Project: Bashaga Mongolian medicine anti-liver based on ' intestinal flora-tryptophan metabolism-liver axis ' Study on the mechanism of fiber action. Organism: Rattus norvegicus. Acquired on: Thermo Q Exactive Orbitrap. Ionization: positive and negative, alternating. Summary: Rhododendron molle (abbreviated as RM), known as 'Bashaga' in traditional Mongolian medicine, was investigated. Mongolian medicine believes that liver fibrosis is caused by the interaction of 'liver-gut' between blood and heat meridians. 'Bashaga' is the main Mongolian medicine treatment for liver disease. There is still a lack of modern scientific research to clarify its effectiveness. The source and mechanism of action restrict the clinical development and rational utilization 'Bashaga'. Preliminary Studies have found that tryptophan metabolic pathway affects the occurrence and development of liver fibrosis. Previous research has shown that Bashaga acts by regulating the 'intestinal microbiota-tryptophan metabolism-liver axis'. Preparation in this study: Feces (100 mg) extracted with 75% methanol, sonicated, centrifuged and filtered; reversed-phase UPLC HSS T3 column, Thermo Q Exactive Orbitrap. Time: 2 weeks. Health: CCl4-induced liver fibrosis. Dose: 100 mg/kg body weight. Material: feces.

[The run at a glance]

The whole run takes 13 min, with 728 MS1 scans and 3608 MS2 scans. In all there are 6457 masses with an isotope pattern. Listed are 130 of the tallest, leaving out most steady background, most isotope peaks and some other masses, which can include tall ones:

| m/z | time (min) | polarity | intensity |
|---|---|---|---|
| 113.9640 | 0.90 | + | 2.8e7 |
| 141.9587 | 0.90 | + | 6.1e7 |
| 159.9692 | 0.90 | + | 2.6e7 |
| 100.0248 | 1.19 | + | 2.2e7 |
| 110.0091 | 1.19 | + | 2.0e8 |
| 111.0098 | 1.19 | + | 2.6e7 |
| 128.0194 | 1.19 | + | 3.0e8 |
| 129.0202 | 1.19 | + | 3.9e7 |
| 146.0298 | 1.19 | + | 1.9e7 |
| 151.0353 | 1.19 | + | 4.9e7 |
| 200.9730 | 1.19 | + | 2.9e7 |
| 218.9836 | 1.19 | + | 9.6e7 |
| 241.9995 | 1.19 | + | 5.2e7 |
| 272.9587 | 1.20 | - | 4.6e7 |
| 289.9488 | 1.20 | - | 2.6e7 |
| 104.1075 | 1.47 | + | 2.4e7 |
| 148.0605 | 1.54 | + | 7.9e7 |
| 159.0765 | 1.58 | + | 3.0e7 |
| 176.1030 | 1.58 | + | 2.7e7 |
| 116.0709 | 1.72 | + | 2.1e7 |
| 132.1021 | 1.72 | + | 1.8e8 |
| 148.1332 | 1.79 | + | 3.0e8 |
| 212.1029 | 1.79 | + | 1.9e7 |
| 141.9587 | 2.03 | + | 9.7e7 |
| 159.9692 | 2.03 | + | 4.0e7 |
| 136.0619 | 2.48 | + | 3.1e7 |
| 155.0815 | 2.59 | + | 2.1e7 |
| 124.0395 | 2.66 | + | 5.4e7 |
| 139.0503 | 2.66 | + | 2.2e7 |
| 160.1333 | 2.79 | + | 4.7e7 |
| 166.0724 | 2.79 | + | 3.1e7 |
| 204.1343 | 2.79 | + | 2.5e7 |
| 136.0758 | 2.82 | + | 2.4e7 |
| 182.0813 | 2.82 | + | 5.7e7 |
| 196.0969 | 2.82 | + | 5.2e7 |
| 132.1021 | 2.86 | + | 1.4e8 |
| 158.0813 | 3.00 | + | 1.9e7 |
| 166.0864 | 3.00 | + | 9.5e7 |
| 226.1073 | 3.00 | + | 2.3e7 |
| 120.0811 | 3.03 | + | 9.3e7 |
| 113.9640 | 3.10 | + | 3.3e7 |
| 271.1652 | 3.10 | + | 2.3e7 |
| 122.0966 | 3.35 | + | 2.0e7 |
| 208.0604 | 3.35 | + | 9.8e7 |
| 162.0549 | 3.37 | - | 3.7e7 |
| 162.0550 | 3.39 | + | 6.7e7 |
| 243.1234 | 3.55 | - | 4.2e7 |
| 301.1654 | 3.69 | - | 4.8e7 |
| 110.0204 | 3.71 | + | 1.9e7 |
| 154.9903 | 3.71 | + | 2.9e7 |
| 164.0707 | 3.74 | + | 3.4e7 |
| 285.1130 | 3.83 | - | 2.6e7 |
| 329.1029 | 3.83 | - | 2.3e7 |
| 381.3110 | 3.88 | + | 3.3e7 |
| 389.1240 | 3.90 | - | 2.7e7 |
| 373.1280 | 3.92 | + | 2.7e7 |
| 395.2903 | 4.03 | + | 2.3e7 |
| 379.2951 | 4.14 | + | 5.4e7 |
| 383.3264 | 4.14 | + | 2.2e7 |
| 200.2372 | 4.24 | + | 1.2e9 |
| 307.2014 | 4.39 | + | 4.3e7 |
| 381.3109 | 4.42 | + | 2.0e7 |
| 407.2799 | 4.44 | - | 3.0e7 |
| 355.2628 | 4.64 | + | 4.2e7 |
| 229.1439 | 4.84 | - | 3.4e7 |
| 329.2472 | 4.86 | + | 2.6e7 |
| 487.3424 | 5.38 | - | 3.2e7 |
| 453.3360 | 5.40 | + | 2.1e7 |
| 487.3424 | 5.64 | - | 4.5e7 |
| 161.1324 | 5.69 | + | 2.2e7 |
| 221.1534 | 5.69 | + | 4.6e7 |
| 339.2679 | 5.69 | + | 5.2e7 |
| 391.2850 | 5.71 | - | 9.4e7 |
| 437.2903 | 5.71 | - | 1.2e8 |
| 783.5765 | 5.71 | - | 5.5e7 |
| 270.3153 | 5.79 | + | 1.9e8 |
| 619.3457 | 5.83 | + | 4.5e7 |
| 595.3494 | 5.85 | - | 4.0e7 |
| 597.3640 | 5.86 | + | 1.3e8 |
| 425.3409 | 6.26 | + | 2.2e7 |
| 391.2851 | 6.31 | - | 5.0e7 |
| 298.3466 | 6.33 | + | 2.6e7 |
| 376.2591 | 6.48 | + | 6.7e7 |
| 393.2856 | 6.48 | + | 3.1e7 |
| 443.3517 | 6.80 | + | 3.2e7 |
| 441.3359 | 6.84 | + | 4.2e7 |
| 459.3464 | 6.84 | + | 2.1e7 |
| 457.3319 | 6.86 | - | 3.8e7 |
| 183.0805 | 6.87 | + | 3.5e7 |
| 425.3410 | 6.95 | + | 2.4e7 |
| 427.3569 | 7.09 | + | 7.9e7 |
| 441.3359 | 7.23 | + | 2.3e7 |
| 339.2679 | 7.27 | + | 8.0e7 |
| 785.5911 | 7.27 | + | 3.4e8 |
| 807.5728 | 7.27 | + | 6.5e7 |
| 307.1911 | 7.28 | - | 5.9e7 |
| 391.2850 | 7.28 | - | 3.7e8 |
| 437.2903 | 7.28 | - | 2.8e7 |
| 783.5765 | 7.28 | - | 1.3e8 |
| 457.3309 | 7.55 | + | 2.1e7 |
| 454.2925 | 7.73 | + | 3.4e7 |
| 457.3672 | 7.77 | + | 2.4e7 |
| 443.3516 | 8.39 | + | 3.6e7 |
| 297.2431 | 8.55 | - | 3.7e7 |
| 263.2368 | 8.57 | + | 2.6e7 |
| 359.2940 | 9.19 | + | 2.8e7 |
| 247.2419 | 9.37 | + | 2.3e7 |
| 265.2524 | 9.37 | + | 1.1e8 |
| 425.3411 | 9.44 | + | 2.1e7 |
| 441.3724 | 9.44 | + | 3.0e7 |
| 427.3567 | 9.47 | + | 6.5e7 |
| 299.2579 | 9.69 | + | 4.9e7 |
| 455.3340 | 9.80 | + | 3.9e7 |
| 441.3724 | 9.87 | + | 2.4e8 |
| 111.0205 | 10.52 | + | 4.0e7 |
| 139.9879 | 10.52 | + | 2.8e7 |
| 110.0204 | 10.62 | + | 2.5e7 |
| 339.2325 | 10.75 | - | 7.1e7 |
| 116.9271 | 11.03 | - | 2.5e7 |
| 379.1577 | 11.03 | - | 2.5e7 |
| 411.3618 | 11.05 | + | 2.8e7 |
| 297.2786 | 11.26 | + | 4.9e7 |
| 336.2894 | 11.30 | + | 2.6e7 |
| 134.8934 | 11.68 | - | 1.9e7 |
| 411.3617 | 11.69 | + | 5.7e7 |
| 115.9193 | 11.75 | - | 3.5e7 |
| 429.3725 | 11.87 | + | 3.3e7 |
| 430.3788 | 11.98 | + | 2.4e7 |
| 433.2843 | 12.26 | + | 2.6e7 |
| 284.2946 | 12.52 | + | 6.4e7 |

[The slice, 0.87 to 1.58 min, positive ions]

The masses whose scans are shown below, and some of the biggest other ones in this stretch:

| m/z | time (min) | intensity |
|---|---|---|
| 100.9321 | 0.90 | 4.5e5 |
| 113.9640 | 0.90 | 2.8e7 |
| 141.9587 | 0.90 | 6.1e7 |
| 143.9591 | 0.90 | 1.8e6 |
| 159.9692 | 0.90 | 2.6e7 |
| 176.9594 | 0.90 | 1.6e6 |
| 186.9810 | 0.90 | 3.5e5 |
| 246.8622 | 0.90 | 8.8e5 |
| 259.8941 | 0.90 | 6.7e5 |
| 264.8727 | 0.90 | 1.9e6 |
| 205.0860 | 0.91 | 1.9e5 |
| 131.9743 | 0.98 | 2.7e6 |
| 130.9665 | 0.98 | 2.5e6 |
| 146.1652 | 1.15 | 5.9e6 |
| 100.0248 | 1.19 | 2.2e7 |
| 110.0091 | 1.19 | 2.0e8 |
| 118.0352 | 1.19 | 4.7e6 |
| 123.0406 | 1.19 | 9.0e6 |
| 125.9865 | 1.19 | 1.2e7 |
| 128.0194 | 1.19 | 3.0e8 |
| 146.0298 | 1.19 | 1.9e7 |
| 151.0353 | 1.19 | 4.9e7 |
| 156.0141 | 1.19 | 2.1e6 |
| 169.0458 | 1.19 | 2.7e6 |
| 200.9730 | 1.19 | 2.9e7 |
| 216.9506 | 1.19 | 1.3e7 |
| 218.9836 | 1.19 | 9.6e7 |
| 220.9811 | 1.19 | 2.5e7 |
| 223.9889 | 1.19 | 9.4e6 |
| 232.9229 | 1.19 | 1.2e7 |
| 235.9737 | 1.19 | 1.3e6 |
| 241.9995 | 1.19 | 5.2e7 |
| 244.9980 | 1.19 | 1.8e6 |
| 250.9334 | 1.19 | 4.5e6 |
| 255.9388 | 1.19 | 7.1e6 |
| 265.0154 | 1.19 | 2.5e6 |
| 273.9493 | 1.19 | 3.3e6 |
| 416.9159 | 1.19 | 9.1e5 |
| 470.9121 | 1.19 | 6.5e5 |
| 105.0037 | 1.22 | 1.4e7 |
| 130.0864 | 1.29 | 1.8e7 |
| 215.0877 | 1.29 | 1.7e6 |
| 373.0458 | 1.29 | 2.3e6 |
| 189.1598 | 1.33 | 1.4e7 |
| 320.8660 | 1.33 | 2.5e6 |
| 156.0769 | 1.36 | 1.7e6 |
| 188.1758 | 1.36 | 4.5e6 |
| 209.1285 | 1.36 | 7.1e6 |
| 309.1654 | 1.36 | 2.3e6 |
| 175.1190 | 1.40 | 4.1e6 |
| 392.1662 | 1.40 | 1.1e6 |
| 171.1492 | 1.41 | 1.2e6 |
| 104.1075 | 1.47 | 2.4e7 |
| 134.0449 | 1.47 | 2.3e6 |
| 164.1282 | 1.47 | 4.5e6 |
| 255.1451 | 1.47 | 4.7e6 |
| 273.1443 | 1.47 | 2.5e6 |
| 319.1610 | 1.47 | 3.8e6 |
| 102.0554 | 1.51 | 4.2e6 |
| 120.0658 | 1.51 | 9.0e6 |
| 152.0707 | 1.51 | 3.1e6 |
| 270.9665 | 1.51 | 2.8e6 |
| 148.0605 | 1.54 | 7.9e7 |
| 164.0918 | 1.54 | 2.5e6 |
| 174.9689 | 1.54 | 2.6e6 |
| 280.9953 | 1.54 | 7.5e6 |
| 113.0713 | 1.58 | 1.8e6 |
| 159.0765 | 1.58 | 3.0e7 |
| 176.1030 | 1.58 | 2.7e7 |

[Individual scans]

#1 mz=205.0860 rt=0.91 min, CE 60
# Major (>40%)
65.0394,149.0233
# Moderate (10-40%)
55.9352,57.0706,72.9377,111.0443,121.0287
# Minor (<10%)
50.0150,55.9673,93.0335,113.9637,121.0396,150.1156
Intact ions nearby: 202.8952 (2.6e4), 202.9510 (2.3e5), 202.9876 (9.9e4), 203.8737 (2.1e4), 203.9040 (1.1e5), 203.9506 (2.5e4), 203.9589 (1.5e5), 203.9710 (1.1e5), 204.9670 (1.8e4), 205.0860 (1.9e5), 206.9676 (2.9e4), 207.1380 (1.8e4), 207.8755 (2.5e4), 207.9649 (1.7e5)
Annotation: [M+H-H2O]+ of C12H14O4; best candidate, uncertain: Monobutyl phthalate, CCCCOC(=O)c1ccccc1C(=O)O. Estimated probability 0.60. Likely class: Benzene and substituted derivatives.
Peaks:
- 57.0706: C4H9+ (loss of C8H4O3)
- 65.0394: C5H5+ (loss of C7H8O3)
- 93.0335: C6H5O+ (loss of C6H8O2)
- 111.0443: C6H7O2+ (loss of C6H6O)
- 121.0287: C7H5O2+ (loss of C5H8O)
- 149.0233: C8H5O3+ (loss of C4H8)
Chance of each structure for C12H14O4 [M+H-H2O]+:
- Monobutyl phthalate, CCCCOC(=O)c1ccccc1C(=O)O (0.60)
- none of these (0.40)

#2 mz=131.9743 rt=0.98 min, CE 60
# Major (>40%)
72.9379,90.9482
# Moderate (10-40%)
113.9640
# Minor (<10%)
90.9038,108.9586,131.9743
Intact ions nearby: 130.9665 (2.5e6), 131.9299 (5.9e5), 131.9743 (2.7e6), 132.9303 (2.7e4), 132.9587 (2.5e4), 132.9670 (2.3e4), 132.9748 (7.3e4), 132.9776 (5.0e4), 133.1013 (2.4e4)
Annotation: Reads as inorganic or metal-containing ion. Estimated probability 0.80.

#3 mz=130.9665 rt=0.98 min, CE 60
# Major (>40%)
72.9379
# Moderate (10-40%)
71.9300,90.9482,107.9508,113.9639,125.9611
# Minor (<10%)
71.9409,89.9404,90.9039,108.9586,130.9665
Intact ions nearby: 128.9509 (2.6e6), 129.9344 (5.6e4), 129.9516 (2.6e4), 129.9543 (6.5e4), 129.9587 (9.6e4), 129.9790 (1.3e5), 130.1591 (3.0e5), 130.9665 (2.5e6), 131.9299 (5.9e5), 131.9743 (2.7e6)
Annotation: Reads as inorganic or metal-containing ion. Estimated probability 0.80.

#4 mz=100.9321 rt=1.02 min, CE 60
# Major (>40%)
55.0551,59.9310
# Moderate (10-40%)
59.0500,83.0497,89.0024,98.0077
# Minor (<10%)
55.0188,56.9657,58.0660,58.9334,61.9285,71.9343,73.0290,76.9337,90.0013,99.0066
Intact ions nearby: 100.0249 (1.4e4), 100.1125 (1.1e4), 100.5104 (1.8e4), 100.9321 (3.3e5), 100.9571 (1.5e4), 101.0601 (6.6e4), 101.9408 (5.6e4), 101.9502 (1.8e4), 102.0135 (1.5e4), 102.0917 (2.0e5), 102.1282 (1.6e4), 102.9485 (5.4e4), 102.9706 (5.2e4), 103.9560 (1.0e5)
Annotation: No annotation.

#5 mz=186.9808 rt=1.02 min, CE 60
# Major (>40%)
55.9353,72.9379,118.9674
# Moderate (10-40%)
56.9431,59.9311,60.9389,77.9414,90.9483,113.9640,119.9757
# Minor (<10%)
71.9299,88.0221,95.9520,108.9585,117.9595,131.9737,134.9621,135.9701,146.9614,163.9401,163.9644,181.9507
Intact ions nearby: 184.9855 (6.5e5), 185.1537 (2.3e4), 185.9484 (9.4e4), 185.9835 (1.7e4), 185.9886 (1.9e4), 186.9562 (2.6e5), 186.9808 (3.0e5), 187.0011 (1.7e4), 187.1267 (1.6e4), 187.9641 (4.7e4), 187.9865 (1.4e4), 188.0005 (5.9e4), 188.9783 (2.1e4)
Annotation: Reads as inorganic or metal-containing ion. Estimated probability 0.80.

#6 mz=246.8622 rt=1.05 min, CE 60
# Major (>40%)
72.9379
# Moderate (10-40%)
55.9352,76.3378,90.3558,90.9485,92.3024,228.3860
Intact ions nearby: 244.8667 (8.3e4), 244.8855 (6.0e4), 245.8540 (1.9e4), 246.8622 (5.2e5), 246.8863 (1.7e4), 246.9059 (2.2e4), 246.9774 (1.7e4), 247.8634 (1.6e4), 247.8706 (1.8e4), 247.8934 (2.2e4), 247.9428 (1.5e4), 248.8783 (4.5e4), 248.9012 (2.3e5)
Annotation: Reads as inorganic or metal-containing ion. Estimated probability 0.80.

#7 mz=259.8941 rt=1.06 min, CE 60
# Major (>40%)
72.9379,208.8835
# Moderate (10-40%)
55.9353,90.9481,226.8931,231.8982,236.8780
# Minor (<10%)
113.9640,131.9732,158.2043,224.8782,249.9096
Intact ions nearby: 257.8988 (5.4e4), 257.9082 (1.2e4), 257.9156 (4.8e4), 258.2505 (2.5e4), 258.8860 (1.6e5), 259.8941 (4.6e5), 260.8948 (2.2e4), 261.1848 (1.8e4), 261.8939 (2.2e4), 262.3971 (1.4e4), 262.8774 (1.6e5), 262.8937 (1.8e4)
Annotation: Reads as inorganic or metal-containing ion. Estimated probability 0.80.

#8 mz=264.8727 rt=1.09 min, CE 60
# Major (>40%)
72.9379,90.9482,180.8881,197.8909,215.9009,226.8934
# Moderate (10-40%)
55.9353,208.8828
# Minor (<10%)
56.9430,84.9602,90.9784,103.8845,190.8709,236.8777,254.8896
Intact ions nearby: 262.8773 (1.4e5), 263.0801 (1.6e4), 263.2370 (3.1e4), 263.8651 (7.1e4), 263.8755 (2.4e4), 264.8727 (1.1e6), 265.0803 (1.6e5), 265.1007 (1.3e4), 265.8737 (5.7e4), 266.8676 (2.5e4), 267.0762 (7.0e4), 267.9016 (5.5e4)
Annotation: Reads as inorganic or metal-containing ion. Estimated probability 0.80.

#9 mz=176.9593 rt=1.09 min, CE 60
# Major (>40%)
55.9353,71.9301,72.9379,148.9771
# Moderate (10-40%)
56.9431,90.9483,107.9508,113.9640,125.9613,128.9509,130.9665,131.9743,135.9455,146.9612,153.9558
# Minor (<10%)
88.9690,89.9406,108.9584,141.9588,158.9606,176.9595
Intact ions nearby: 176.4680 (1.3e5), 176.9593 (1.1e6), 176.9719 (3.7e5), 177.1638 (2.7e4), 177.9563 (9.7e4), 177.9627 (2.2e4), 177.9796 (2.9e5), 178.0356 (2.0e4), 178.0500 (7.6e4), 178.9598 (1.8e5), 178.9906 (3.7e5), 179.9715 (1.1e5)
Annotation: Reads as inorganic or metal-containing ion. Estimated probability 0.80.

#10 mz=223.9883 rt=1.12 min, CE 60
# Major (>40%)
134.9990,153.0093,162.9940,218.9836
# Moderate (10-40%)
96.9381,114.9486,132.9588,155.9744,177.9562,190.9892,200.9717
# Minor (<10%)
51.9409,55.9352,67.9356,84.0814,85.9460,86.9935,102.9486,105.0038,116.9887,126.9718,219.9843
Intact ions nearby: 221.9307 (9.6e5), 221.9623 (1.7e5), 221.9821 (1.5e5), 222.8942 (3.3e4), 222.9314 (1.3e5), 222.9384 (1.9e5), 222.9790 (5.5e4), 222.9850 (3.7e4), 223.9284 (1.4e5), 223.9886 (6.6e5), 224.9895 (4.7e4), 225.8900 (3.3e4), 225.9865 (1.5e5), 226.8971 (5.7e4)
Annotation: Reads as inorganic or metal-containing ion. This scan alone may not settle the call. Estimated probability 0.78.

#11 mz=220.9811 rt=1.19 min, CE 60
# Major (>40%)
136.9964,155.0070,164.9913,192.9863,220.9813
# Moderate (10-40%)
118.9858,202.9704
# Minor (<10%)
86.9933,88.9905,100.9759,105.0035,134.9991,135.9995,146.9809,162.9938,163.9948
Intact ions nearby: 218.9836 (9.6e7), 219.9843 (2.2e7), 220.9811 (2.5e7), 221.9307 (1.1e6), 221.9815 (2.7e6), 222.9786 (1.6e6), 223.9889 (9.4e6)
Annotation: Precursor loses H2O to 202.9704, CO to 192.9863.

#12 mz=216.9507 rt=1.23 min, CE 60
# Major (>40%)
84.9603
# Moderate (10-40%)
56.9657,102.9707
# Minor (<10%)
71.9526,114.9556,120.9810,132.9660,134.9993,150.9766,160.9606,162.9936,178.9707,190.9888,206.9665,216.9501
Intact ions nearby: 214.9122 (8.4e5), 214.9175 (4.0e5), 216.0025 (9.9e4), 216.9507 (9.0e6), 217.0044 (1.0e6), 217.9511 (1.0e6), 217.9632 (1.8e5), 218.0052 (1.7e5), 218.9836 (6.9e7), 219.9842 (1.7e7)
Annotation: Reads as inorganic or metal-containing ion. Estimated probability 0.80.

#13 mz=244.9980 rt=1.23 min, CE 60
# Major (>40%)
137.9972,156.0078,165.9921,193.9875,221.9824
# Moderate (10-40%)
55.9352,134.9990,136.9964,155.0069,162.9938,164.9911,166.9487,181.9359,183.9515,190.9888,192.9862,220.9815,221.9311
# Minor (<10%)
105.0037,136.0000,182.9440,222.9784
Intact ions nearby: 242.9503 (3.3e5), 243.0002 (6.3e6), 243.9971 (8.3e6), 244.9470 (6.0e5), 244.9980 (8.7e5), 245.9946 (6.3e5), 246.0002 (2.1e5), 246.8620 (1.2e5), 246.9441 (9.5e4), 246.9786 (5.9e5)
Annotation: Reads as inorganic or metal-containing ion. This scan alone may not settle the call. Estimated probability 0.78.

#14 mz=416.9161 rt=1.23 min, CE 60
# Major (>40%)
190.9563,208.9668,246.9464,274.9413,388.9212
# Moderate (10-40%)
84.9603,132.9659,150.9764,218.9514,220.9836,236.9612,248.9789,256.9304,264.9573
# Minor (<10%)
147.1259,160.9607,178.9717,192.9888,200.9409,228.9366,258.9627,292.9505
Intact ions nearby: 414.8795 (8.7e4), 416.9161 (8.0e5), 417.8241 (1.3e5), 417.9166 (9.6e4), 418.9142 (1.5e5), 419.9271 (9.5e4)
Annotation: Reads as inorganic or metal-containing ion. Estimated probability 0.80.

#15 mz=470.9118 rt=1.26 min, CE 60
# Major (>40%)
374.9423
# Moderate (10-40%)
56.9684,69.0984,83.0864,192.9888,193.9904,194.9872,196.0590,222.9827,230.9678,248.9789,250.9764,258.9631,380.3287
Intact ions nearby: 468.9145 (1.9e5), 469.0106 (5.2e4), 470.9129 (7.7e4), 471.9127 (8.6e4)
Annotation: Reads as inorganic or metal-containing ion. Estimated probability 0.65.

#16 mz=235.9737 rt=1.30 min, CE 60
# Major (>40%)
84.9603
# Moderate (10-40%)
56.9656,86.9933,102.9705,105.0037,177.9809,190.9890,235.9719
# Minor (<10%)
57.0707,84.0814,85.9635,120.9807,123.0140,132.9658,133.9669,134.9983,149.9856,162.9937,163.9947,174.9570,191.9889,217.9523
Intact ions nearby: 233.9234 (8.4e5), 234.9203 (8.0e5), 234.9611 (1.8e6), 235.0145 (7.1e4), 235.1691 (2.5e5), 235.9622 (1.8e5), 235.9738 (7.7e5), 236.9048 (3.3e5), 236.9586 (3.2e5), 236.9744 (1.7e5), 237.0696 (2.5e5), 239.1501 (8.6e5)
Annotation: Reads as inorganic or metal-containing ion. Estimated probability 0.80.

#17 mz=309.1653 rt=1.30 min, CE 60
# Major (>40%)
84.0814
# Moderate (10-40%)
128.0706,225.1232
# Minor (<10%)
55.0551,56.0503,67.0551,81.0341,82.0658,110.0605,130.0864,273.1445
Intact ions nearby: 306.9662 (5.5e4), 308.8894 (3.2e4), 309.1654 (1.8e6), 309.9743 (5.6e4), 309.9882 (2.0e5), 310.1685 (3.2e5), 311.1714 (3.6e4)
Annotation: Level 3: C12H24N2O7 | [M+H]+ | fructosyl-lysine or isomer | NC(CCCCNCC(=O)C(O)C(O)C(O)CO)C(=O)O. Compound class: Carboxylic acids and derivatives.
Peaks:
- 55.0551: C4H7+
- 56.0503: C3H6N+
- 67.0551: C5H7+
- 81.0341: C5H5O+
- 82.0658: C5H8N+
- 84.0814: C5H10N+
- 110.0605: C6H8NO+
- 128.0706: C6H10NO2+ (loss of C6H15NO5)
- 130.0864: C6H12NO2+ (loss of C6H13NO5)

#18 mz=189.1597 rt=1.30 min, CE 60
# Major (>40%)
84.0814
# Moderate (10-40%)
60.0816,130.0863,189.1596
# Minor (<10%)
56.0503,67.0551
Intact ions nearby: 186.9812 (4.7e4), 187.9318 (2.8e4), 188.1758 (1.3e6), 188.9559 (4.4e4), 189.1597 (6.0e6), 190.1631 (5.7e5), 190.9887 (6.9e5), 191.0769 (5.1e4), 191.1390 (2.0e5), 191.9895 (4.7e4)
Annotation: [M+H]+, C9H20N2O2, C[N+](C)(C)CCCCC(N)C(=O)[O-], Nepsilon,nepsilon,nepsilon-trimethyllysine [level 2]. (Organic acids and derivatives > Carboxylic acids and derivatives).
Peaks:
- 56.0503: C3H6N+ (loss of C6H15NO2)
- 60.0816: C3H10N+ protonated trimethylamine
- 67.0551: C5H7+
- 84.0814: C5H10N+ (loss of C4H11NO2)
- 130.0863: C6H12NO2+ (loss of C3H9N)
- 189.1596: C9H21N2O2+ (precursor)

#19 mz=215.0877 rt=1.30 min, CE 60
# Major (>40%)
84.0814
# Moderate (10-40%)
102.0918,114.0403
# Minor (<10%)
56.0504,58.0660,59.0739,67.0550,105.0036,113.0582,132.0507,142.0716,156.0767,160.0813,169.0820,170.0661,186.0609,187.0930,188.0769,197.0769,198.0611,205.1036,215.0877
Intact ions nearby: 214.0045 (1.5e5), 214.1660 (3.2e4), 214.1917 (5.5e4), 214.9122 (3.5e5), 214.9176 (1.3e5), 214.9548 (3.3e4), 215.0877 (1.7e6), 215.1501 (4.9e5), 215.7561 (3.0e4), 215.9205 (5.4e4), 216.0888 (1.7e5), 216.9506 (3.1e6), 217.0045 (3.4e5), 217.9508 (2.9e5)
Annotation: Candidate ion formulas, none certain: C5H15N2O7+ 0.31.

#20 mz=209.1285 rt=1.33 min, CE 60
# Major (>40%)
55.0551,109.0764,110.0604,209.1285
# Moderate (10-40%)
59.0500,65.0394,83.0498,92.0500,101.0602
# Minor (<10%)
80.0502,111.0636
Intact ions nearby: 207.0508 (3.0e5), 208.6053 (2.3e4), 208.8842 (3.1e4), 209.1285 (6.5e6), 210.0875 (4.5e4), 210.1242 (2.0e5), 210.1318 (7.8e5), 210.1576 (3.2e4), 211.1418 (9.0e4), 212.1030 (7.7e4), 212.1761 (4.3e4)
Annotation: Composition C11H17N2O2+; not identified further. Estimated probability 0.98. Likely class: Pyridines and derivatives.
Peaks:
- 55.0551: C4H7+ (loss of C7H10N2O2)
- 59.0500: C3H7O+ (loss of C8H10N2O)
- 65.0394: C5H5+ (loss of C6H12N2O2)
- 80.0502: C5H6N+ (loss of C6H11NO2)
- 83.0498: C5H7O+ (loss of C6H10N2O)
- 92.0500: C6H6N+ (loss of C5H11NO2)
- 101.0602: C5H9O2+ (loss of C6H8N2)
- 109.0764: C6H9N2+ (loss of C5H8O2)
- 110.0604: C6H8NO+ (loss of C5H9NO)
- 209.1285: C11H17N2O2+ (precursor)

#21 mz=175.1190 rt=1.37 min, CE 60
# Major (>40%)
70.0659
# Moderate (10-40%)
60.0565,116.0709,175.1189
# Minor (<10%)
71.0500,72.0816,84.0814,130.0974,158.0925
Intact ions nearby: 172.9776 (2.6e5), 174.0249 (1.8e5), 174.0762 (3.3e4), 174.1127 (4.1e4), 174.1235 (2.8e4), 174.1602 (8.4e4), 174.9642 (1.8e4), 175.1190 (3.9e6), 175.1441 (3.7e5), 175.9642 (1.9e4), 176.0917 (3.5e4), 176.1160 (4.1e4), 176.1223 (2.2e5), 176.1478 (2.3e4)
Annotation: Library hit: Arginine; C6H14N4O2; [M+H]+; N=C(N)NCCCC(N)C(=O)O. (Organic acids and derivatives / Carboxylic acids and derivatives).
Peaks:
- 70.0659: C4H8N+ (loss of C2H7N3O2)
- 71.0500: C4H7O+ (loss of C2H8N4O)
- 72.0816: C4H10N+ (loss of C2H5N3O2)
- 116.0709: C5H10NO2+ from *CCCC(N)C(=O)O
- 130.0974: C5H12N3O+ (loss of CH3NO)
- 175.1189: C6H15N4O2+ (precursor)

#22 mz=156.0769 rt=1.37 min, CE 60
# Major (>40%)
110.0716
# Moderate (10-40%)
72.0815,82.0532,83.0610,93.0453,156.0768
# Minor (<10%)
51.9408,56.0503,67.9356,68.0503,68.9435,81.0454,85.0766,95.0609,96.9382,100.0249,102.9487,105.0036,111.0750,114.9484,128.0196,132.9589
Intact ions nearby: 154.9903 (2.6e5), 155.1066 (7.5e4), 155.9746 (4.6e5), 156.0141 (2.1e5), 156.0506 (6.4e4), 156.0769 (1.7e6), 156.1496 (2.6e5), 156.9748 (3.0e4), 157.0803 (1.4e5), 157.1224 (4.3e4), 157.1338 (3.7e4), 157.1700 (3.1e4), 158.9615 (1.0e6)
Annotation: Putatively histidine (C6H9N3O2, [M+H]+): NC(Cc1c[nH]cn1)C(=O)O. Class: Carboxylic acids and derivatives.
Peaks:
- 56.0503: C3H6N+ (loss of C3H4N2O2)
- 68.0503: C4H6N+ (loss of C2H4N2O2)
- 81.0454: C4H5N2+ from *Cc1c[nH]cn1
- 83.0610: C4H7N2+ from *Cc1c[nH]cn1
- 93.0453: C5H5N2+ (loss of CH5NO2)
- 95.0609: C5H7N2+ (loss of CH3NO2)
- 110.0716: C5H8N3+ histidine immonium
- 156.0768: C6H10N3O2+ (precursor)

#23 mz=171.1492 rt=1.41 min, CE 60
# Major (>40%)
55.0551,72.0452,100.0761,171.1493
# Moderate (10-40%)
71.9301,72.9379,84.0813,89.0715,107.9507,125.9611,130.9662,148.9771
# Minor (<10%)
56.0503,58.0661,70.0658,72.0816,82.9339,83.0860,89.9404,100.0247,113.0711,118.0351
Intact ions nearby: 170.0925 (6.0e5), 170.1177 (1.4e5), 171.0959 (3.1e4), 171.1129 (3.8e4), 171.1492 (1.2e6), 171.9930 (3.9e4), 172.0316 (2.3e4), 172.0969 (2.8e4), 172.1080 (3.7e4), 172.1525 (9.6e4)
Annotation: Composition C9H19N2O+; not identified further. Estimated probability 0.98.
Peaks:
- 55.0551: C4H7+ (loss of C5H12N2O)
- 56.0503: C3H6N+ (loss of C6H13NO)
- 58.0661: C3H8N+ (loss of C6H11NO)
- 70.0658: C4H8N+ (loss of C5H11NO)
- 72.0452: C3H6NO+ (loss of C6H13N)
- 72.0816: C4H10N+ (loss of C5H9NO)
- 83.0860: C6H11+ (loss of C3H8N2O)
- 84.0813: C5H10N+ (loss of C4H9NO)
- 89.0715: C3H9N2O+ (loss of C6H10)
- 100.0761: C5H10NO+ (loss of C4H9N)
- 113.0711: C5H9N2O+ (loss of C4H10)
- 171.1493: C9H19N2O+ (precursor)

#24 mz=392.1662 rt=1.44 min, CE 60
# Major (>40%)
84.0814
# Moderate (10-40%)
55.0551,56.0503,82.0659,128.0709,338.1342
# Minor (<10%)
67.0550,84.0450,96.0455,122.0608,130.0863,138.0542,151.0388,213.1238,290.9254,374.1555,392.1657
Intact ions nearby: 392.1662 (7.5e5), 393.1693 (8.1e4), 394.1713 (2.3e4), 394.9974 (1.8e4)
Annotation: Candidate ion formulas, none certain: C15H26N3O9+ 0.96. The first would be C15H25N3O9 as [M+H]+. If C15H26N3O9+: assigned ions: 213.1238 C10H17N2O3+, 130.0863 C6H12NO2+, 128.0709 C6H10NO2+, 84.0814 C5H10N+, 82.0659 C5H8N+, 56.0503 C3H6N+, 55.0551 C4H7+.

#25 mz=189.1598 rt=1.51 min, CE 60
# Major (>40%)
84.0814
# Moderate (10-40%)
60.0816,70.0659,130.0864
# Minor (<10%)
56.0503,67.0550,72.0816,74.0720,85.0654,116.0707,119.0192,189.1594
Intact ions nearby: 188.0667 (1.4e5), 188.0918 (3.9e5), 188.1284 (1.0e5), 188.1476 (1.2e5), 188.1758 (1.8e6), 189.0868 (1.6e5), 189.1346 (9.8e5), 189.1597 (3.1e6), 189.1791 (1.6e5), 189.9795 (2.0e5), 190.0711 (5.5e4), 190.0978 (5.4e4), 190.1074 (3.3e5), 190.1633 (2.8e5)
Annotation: Formula C9H20N2O2, ion [M+H]+. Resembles Nepsilon,nepsilon,nepsilon-trimethyllysine (C[N+](C)(C)CCCCC(N)C(=O)[O-]) but not peak for peak; possibly an isomer. Belongs to Carboxylic acids and derivatives.
Peaks:
- 56.0503: C3H6N+ (loss of C6H15NO2)
- 60.0816: C3H10N+ (loss of C6H11NO2)
- 67.0550: C5H7+
- 84.0814: C5H10N+ (loss of C4H11NO2)
- 85.0654: C5H9O+ (loss of C4H12N2O)
- 130.0864: C6H12NO2+ (loss of C3H9N)
- 189.1594: C9H21N2O2+ (precursor)

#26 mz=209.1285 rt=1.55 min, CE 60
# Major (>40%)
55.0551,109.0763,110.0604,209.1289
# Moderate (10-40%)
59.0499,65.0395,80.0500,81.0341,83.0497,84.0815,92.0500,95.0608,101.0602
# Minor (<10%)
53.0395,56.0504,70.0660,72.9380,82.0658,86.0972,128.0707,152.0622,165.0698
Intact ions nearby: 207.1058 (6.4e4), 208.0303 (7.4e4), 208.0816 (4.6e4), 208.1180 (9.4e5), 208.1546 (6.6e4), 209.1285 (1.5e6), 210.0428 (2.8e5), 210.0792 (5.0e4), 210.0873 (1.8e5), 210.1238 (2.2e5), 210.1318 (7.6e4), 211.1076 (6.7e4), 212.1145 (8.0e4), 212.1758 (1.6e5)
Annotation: Composition C11H17N2O2+; not identified further. Estimated probability 0.98.
Peaks:
- 55.0551: C4H7+ (loss of C7H10N2O2)
- 56.0504: C3H6N+ (loss of C8H11NO2)
- 59.0499: C3H7O+ (loss of C8H10N2O)
- 65.0395: C5H5+ (loss of C6H12N2O2)
- 80.0500: C5H6N+ (loss of C6H11NO2)
- 81.0341: C5H5O+ (loss of C6H12N2O)
- 83.0497: C5H7O+ (loss of C6H10N2O)
- 84.0815: C5H10N+ (loss of C6H7NO2)
- 86.0972: C5H12N+ (loss of C6H5NO2)
- 92.0500: C6H6N+ (loss of C5H11NO2)
- 95.0608: C5H7N2+ (loss of C6H10O2)
- 101.0602: C5H9O2+ (loss of C6H8N2)
- 109.0763: C6H9N2+ (loss of C5H8O2)
- 110.0604: C6H8NO+ (loss of C5H9NO)
- 209.1289: C11H17N2O2+ (precursor)

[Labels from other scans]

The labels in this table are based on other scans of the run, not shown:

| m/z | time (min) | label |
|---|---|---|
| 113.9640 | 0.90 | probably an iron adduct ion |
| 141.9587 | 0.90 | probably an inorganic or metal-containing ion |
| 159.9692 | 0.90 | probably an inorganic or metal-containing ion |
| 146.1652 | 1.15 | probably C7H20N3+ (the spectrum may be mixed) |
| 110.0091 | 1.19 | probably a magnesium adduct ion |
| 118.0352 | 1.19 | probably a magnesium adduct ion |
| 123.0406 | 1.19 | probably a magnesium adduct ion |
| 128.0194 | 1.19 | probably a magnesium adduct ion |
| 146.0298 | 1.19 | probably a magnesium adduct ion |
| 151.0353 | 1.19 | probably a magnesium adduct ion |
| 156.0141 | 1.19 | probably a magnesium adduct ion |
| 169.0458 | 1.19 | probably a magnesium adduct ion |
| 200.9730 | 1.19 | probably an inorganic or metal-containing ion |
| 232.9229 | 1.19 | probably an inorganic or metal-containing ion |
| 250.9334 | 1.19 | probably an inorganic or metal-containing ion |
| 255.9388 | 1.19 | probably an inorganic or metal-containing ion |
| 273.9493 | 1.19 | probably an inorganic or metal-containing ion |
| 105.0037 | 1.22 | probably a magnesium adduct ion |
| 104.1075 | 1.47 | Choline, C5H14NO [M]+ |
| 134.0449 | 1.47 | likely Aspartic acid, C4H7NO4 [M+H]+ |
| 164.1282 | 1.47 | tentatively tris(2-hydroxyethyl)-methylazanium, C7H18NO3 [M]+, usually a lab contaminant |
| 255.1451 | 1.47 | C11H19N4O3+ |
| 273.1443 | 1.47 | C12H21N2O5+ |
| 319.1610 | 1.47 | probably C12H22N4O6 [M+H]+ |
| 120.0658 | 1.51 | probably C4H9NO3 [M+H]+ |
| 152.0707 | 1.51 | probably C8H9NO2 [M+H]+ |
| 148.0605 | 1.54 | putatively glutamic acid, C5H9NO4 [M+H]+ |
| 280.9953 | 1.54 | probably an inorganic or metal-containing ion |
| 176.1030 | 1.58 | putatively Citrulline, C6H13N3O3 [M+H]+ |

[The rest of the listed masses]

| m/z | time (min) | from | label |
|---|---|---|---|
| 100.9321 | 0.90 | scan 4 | not assigned |
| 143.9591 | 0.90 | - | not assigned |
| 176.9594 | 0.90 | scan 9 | probably an inorganic or metal-containing ion |
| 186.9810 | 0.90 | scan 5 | probably an inorganic or metal-containing ion |
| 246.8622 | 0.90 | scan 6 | probably an inorganic or metal-containing ion |
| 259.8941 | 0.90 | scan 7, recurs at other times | probably an inorganic or metal-containing ion (perhaps background, or a peak's tail) |
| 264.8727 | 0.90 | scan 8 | probably an inorganic or metal-containing ion |
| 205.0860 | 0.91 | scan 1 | tentatively Monobutyl phthalate, C12H14O4 [M+H-H2O]+, usually a lab contaminant |
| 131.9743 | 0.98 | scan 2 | probably an inorganic or metal-containing ion |
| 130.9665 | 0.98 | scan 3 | probably an inorganic or metal-containing ion |
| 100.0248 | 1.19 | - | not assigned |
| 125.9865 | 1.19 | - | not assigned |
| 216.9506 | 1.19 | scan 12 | probably an inorganic or metal-containing ion |
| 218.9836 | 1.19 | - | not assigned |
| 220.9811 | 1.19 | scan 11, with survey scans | probably an isotope peak of 218.9836 |
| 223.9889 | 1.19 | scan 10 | probably an inorganic or metal-containing ion |
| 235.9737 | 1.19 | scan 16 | probably an inorganic or metal-containing ion |
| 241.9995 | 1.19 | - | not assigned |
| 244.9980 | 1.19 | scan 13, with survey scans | probably an isotope peak of 241.9995 |
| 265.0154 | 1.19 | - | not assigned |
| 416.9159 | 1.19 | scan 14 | probably an inorganic or metal-containing ion |
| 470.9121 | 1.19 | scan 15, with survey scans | probably an isotope peak of 468.9141 |
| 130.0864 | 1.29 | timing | probably an in-source fragment of the molecule that gives 189.1598 (putatively Nepsilon,nepsilon,nepsilon-trimethyllysine) |
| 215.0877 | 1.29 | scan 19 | not assigned |
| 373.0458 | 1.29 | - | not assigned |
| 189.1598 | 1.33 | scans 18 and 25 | putatively Nepsilon,nepsilon,nepsilon-trimethyllysine, C9H20N2O2 [M+H]+ |
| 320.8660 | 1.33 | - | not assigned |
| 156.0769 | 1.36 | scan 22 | putatively histidine, C6H9N3O2 [M+H]+ |
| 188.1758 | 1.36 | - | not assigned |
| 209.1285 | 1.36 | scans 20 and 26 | C11H17N2O2+ |
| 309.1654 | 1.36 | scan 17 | tentatively fructosyl-lysine or an isomer, C12H24N2O7 [M+H]+ |
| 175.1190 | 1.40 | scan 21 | putatively Arginine, C6H14N4O2 [M+H]+ |
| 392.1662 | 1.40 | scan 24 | not assigned |
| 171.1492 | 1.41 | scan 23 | C9H19N2O+ |
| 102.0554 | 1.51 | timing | probably [M+H-H2O]+ of the molecule that gives 120.0658 (C4H9NO3) |
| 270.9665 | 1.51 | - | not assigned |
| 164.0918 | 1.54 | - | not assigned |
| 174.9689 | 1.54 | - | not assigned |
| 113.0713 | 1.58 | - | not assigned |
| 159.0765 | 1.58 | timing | probably [M+H-NH3]+ of the molecule that gives 176.1030 (putatively Citrulline) |

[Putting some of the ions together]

- At 1.33 min, 2 masses probably come from one molecule, putatively Nepsilon,nepsilon,nepsilon-trimethyllysine (C9H20N2O2): 189.1598 [M+H]+ and 130.0864 fragment.
- At 1.51 min, 2 masses probably come from one molecule, C4H9NO3: 120.0658 [M+H]+ and 102.0554 [M+H-H2O]+.
- At 1.58 min, 2 masses probably come from one molecule, putatively Citrulline (C6H13N3O3): 176.1030 [M+H]+ and 159.0765 [M+H-NH3]+.